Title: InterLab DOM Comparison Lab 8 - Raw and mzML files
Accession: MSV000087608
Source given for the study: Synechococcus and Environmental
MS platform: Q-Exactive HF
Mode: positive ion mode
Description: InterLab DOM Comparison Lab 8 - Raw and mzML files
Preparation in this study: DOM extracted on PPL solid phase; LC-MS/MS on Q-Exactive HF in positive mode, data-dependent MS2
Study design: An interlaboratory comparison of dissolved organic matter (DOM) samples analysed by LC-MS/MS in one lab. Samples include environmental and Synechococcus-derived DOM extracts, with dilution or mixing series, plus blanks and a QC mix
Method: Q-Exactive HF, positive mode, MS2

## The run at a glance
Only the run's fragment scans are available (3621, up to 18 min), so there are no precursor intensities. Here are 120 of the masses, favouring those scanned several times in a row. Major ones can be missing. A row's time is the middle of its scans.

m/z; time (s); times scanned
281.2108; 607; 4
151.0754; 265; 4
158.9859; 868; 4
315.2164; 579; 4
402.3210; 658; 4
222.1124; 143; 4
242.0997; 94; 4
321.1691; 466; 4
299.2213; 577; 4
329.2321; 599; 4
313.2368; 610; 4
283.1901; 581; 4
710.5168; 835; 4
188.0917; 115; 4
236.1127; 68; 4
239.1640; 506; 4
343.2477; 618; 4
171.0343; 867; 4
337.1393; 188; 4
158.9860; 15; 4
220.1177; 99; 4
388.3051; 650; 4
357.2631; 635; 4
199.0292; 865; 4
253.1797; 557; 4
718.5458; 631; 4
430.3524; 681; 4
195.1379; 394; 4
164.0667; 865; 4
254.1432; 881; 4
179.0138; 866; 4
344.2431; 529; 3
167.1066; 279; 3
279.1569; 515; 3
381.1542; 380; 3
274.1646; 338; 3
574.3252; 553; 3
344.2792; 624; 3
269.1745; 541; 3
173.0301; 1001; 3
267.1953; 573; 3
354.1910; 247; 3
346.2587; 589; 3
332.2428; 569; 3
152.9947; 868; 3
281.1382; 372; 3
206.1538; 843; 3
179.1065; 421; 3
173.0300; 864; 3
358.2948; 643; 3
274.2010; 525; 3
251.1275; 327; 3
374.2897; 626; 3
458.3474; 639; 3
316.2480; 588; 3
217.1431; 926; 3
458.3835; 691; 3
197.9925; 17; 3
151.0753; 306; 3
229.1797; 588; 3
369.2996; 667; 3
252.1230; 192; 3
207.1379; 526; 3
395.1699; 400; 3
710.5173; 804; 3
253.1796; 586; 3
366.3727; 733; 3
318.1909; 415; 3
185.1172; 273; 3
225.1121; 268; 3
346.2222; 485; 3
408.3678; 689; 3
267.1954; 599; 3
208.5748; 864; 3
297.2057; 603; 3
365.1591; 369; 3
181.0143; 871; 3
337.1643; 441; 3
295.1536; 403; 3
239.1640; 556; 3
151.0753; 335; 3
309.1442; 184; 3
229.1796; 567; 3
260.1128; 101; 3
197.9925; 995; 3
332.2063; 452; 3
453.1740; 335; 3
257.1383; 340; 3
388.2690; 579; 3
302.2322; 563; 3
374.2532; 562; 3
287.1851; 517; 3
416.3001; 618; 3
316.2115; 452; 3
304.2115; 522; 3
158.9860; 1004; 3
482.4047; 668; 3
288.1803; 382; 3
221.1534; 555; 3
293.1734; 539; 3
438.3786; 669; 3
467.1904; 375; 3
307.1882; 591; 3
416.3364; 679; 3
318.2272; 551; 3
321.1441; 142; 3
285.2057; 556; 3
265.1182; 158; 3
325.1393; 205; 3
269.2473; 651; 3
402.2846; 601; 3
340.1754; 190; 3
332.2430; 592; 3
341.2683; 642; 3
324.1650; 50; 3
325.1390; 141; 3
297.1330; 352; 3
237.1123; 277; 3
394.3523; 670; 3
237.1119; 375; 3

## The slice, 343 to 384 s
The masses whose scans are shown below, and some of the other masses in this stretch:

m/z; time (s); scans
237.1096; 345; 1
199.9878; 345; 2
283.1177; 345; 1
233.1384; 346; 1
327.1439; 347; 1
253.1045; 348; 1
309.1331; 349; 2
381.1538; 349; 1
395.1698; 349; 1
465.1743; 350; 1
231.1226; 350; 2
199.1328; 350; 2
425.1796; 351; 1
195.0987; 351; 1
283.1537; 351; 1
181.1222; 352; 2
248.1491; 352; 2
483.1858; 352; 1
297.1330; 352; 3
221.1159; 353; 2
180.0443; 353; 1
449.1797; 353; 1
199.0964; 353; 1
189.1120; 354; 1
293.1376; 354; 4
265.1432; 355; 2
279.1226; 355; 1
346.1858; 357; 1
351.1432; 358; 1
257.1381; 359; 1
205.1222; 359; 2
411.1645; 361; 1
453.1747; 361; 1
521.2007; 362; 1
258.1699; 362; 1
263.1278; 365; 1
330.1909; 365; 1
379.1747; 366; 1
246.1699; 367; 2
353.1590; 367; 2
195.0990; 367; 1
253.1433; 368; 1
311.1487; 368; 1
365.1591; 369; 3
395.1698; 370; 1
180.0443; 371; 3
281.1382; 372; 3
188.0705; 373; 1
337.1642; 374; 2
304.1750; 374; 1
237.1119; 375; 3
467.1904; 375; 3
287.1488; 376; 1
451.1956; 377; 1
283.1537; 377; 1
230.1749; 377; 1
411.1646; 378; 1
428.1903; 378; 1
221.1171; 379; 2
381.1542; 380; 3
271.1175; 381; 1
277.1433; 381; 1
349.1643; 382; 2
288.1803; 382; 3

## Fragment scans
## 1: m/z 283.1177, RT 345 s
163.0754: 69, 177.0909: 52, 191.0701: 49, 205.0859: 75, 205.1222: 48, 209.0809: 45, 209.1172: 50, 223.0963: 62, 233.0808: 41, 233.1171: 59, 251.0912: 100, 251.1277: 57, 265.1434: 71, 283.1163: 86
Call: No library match. No confident formula. Losses from the precursor: CH4O to 251.0912, C2H4O2 to 223.0963, C2H2O3 to 209.1172.

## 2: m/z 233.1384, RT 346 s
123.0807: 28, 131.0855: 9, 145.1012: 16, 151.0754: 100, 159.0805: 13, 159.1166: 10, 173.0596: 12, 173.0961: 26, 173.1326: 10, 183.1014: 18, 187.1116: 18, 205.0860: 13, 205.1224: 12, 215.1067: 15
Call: C11H21O5+; most likely C11H20O5 as [M+H]+. No structure assigned. (p = 0.90)

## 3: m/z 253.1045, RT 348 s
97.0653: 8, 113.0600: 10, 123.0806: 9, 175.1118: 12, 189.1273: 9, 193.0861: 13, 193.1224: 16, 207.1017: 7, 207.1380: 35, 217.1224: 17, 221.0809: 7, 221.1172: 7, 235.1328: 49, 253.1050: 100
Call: C11H18NaO5+; most likely C11H18O5 as [M+Na]+. No structure assigned.

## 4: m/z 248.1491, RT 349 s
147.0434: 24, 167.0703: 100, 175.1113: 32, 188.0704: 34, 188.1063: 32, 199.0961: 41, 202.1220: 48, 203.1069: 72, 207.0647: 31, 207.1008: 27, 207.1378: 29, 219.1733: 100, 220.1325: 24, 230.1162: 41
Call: Comes out with scan 3, and together they fit one molecule, C11H18O5, as [M+Na]+ there and [M+NH4]+ here. The ion is then C11H22NO5+.

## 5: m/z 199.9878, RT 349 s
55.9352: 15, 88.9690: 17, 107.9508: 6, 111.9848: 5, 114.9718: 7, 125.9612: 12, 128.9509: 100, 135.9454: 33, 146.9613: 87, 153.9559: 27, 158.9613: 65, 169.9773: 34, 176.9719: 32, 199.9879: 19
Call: Reads as inorganic or metal-containing ion. (p = 0.80)

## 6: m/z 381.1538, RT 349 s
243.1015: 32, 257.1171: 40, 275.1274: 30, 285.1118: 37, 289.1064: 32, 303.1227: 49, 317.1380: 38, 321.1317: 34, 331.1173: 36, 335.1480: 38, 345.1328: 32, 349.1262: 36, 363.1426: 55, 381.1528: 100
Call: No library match. No confident formula. Losses from the precursor: 2 H2O to 345.1328, CH2O2 + H2O to 317.1380.

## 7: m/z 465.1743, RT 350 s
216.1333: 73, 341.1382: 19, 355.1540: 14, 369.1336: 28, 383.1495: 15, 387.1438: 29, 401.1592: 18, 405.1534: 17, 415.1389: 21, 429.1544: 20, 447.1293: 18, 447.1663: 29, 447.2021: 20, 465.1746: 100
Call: C23H29O10+; most likely C23H28O10 as [M+H]+. No structure assigned. (p = 0.77)

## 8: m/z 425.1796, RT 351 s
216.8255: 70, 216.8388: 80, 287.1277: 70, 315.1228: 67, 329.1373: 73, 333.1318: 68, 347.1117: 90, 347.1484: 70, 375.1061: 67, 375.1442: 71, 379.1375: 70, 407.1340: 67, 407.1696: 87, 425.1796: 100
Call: C21H29O9+; most likely C21H28O9 as [M+H]+. No structure assigned.

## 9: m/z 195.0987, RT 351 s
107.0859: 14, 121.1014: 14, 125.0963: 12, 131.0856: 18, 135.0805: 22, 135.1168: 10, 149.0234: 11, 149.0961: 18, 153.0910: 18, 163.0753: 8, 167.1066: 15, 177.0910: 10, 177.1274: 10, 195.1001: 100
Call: C9H16NaO3+; most likely C9H16O3 as [M+Na]+. No structure assigned. This ion alone may not settle the call. (p = 0.81)

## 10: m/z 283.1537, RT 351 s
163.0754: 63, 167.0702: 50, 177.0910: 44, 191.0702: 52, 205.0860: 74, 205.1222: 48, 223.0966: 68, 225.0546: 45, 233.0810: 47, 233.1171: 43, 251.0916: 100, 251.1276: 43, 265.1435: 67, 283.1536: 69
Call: C15H23O5+; most likely C15H22O5 as [M+H]+. No structure assigned. (p = 0.93)

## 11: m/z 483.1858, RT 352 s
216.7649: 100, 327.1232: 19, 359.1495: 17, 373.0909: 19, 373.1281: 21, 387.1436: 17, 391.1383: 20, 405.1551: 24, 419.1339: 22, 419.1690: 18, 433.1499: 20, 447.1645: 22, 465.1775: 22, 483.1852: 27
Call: Best ion formula, uncertain: C23H31O11+. This ion alone may not settle the call. (p = 0.75)

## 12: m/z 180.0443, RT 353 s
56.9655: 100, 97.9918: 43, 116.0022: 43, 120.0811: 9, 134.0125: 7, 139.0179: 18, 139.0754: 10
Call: Probably not a sample metabolite as such: calcium adduct ion, CaC6H10N3O+. (p = 0.90)

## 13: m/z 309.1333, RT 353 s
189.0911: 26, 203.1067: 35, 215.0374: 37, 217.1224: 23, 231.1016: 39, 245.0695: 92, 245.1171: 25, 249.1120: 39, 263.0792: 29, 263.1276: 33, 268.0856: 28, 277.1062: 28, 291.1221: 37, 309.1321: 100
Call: Ion formula C16H21O6+; adduct and structure open. (p = 0.99)

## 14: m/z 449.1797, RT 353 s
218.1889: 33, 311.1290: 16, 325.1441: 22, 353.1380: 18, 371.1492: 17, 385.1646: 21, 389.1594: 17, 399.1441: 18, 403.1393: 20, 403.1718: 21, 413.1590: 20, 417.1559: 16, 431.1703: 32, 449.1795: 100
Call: Best ion formula, uncertain: C23H29O9+. (p = 0.88)

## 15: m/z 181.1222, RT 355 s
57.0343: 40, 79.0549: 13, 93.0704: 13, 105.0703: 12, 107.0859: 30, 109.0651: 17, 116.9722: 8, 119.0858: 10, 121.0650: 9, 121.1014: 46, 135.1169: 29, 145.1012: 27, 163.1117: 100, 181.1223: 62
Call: [M+H]+ of C11H16O2; probably Dihydroactinidiolide, CC1(C)CCCC2(C)OC(=O)C=C12 or a near isomer. (p = 0.74).
Structure candidates for C11H16O2 [M+H]+, most likely first:
  Dihydroactinidiolide, CC1(C)CCCC2(C)OC(=O)C=C12: 0.40
  something else: 0.60

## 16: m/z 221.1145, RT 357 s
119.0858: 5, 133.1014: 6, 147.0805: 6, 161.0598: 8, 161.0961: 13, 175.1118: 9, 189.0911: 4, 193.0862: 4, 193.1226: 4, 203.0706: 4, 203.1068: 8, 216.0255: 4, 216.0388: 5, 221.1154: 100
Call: C11H18NaO3+; most likely C11H18O3 as [M+Na]+. No structure assigned. This ion alone may not settle the call. (p = 0.75)

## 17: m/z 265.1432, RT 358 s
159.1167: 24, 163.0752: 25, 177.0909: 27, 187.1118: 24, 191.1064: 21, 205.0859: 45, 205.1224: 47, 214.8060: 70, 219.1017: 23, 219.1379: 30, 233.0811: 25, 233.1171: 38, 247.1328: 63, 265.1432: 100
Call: Ion formula C15H21O4+; adduct and structure open. (p = 1.00).
Structure candidates for C15H22O5 [M+H-H2O]+, most likely first:
  artemisinin, CC1CCC2C(C)C(=O)OC3OC4(C)CCC1C32OO4: 0.12
  something else: 0.88

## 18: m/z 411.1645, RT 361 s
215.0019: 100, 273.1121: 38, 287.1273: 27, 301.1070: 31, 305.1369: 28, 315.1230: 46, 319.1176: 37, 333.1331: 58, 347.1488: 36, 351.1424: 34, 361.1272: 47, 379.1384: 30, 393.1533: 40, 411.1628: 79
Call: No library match. No confident formula. Losses from the precursor: CH4O to 379.1384, CH2O2 + H2O to 347.1488.

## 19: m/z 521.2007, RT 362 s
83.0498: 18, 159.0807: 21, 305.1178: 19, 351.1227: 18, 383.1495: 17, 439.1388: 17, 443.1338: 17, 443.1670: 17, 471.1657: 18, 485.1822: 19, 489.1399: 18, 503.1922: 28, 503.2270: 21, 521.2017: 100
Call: Best ion formula, uncertain: C26H33O11+. (p = 0.84)

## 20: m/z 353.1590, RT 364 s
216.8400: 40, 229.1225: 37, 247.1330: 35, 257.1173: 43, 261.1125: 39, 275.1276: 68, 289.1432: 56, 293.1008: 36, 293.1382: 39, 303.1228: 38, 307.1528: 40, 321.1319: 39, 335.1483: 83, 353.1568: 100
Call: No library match. No confident formula. Losses from the precursor: H2O to 335.1483, C2H4O2 to 293.1382, CH2O2 + H2O to 289.1432.

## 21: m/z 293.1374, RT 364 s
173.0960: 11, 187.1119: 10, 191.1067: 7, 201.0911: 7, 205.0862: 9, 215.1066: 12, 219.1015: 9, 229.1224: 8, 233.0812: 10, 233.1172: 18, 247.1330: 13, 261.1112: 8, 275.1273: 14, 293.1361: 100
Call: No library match. No confident formula. Losses from the precursor: H2O to 275.1273, CH2O2 to 247.1330, C2H4O2 to 233.1172, CH2O2 + H2O to 229.1224. Small ions: 173.0960 C12H13O+.

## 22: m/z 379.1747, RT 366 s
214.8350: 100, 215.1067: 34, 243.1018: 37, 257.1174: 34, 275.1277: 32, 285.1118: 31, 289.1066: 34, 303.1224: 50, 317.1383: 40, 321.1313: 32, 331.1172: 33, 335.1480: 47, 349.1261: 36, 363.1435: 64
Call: C20H27O7+; most likely C20H26O7 as [M+H]+. No structure assigned. (p = 0.82)

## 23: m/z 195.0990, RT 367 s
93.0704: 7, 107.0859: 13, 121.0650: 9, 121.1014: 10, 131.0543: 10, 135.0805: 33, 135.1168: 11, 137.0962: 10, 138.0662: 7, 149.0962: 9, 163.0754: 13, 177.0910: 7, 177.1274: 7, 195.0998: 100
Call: Best ion formula, uncertain: C9H16NaO3+. This spectrum alone may not be enough to confirm it. (p = 0.73)

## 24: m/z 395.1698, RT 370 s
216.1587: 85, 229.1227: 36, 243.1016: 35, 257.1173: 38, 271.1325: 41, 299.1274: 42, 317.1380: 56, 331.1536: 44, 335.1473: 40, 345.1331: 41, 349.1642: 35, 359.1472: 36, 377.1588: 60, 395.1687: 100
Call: C20H27O8+; most likely C20H26O8 as [M+H]+. No structure assigned.

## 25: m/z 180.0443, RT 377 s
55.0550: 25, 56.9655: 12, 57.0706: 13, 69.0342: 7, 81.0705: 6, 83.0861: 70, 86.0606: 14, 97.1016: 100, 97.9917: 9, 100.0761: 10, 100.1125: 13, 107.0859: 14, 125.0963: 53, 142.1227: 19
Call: Probably not a sample metabolite as such: calcium adduct ion, CaC6H10N3O+. A better scan would help confirm this. (p = 0.92)

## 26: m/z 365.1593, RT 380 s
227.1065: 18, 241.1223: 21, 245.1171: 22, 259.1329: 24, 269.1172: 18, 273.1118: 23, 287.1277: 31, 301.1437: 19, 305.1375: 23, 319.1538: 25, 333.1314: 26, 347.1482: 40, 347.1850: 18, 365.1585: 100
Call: C19H25O7+; most likely C19H24O7 as [M+H]+. No structure assigned. (p = 0.86)

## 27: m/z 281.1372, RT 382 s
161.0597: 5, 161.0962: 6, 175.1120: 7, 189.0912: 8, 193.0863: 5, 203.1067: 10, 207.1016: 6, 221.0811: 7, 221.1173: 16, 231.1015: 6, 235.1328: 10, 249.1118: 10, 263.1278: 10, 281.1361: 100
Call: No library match. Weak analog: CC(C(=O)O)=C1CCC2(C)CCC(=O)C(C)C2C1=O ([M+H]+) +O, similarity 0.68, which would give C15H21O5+. No confident formula. Losses from the precursor: H2O to 263.1278, CH4O to 249.1118, CH2O2 to 235.1328, C2H4O2 to 221.1173.

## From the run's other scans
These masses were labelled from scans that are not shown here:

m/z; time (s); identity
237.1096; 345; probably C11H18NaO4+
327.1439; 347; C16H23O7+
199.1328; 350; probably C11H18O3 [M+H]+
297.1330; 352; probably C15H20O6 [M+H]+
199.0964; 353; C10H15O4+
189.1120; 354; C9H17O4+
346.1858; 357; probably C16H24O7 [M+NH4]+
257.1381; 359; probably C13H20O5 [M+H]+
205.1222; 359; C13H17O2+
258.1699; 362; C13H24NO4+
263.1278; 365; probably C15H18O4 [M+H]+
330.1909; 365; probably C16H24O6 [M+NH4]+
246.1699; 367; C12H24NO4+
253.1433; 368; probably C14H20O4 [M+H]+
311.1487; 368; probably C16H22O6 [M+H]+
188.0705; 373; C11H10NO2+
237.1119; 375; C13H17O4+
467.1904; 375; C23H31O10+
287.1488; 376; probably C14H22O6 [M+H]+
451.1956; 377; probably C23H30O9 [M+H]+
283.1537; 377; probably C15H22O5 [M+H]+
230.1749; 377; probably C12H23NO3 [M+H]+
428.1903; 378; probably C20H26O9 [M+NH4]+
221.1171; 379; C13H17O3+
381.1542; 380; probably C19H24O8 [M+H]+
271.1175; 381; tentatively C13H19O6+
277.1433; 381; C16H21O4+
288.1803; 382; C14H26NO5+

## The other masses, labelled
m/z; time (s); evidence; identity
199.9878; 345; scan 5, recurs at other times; probably an inorganic or metal-containing ion (perhaps background, or a peak's tail)
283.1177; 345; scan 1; not assigned
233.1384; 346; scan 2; probably C11H20O5 [M+H]+
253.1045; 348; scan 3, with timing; probably [M+Na]+ of the molecule that gives 248.1491 (C11H18O5)
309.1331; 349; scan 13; C16H21O6+
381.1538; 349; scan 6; not assigned
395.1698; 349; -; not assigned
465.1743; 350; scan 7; probably C23H28O10 [M+H]+
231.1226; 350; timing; probably [M+H]+ of the molecule that gives 248.1491 (C11H18O5)
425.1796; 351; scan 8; probably C21H28O9 [M+H]+
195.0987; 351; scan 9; probably C9H16O3 [M+Na]+
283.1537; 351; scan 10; probably C15H22O5 [M+H]+
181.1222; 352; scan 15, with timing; likely Dihydroactinidiolide or an isomer, C11H16O2 [M+H]+, though it may just be [M+H-H2O]+ of the molecule that gives 199.1328 (C11H18O3)
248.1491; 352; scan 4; probably C11H18O5 [M+NH4]+
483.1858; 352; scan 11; tentatively C23H31O11+
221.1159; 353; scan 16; probably C11H18O3 [M+Na]+
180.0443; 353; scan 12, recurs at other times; probably a calcium adduct ion (perhaps background, or a peak's tail)
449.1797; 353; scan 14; tentatively C23H29O9+
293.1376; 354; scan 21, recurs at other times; not assigned (perhaps background, or a peak's tail)
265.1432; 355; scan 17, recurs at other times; C15H21O4+ (perhaps background, or a peak's tail)
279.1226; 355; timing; probably [M+H-H2O]+ of the molecule that gives 297.1330 (C15H20O6)
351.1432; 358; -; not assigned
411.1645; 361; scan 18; not assigned
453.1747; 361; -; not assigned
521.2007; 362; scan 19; tentatively C26H33O11+
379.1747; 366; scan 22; probably C20H26O7 [M+H]+
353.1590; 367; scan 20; not assigned
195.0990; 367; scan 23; tentatively C9H16NaO3+
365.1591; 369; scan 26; probably C19H24O7 [M+H]+
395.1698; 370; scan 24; probably C20H26O8 [M+H]+
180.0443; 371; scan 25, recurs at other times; probably a calcium adduct ion (perhaps background, or a peak's tail)
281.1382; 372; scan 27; not assigned
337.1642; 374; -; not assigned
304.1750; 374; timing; probably [M+NH4]+ of the molecule that gives 287.1488 (C14H22O6)
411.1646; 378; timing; probably [M+H]+ of the molecule that gives 428.1903 (C20H26O9)
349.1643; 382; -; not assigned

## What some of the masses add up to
- At 352 s, 3 masses probably come from one molecule, C11H18O5: 248.1491 [M+NH4]+, 231.1226 [M+H]+ and 253.1045 [M+Na]+.
- At 352 s, 2 masses probably come from one molecule, C15H20O6: 297.1330 [M+H]+ and 279.1226 [M+H-H2O]+.
- At 376 s, 2 masses probably come from one molecule, C14H22O6: 287.1488 [M+H]+ and 304.1750 [M+NH4]+.
- At 378 s, 2 masses probably come from one molecule, C20H26O9: 428.1903 [M+NH4]+ and 411.1646 [M+H]+.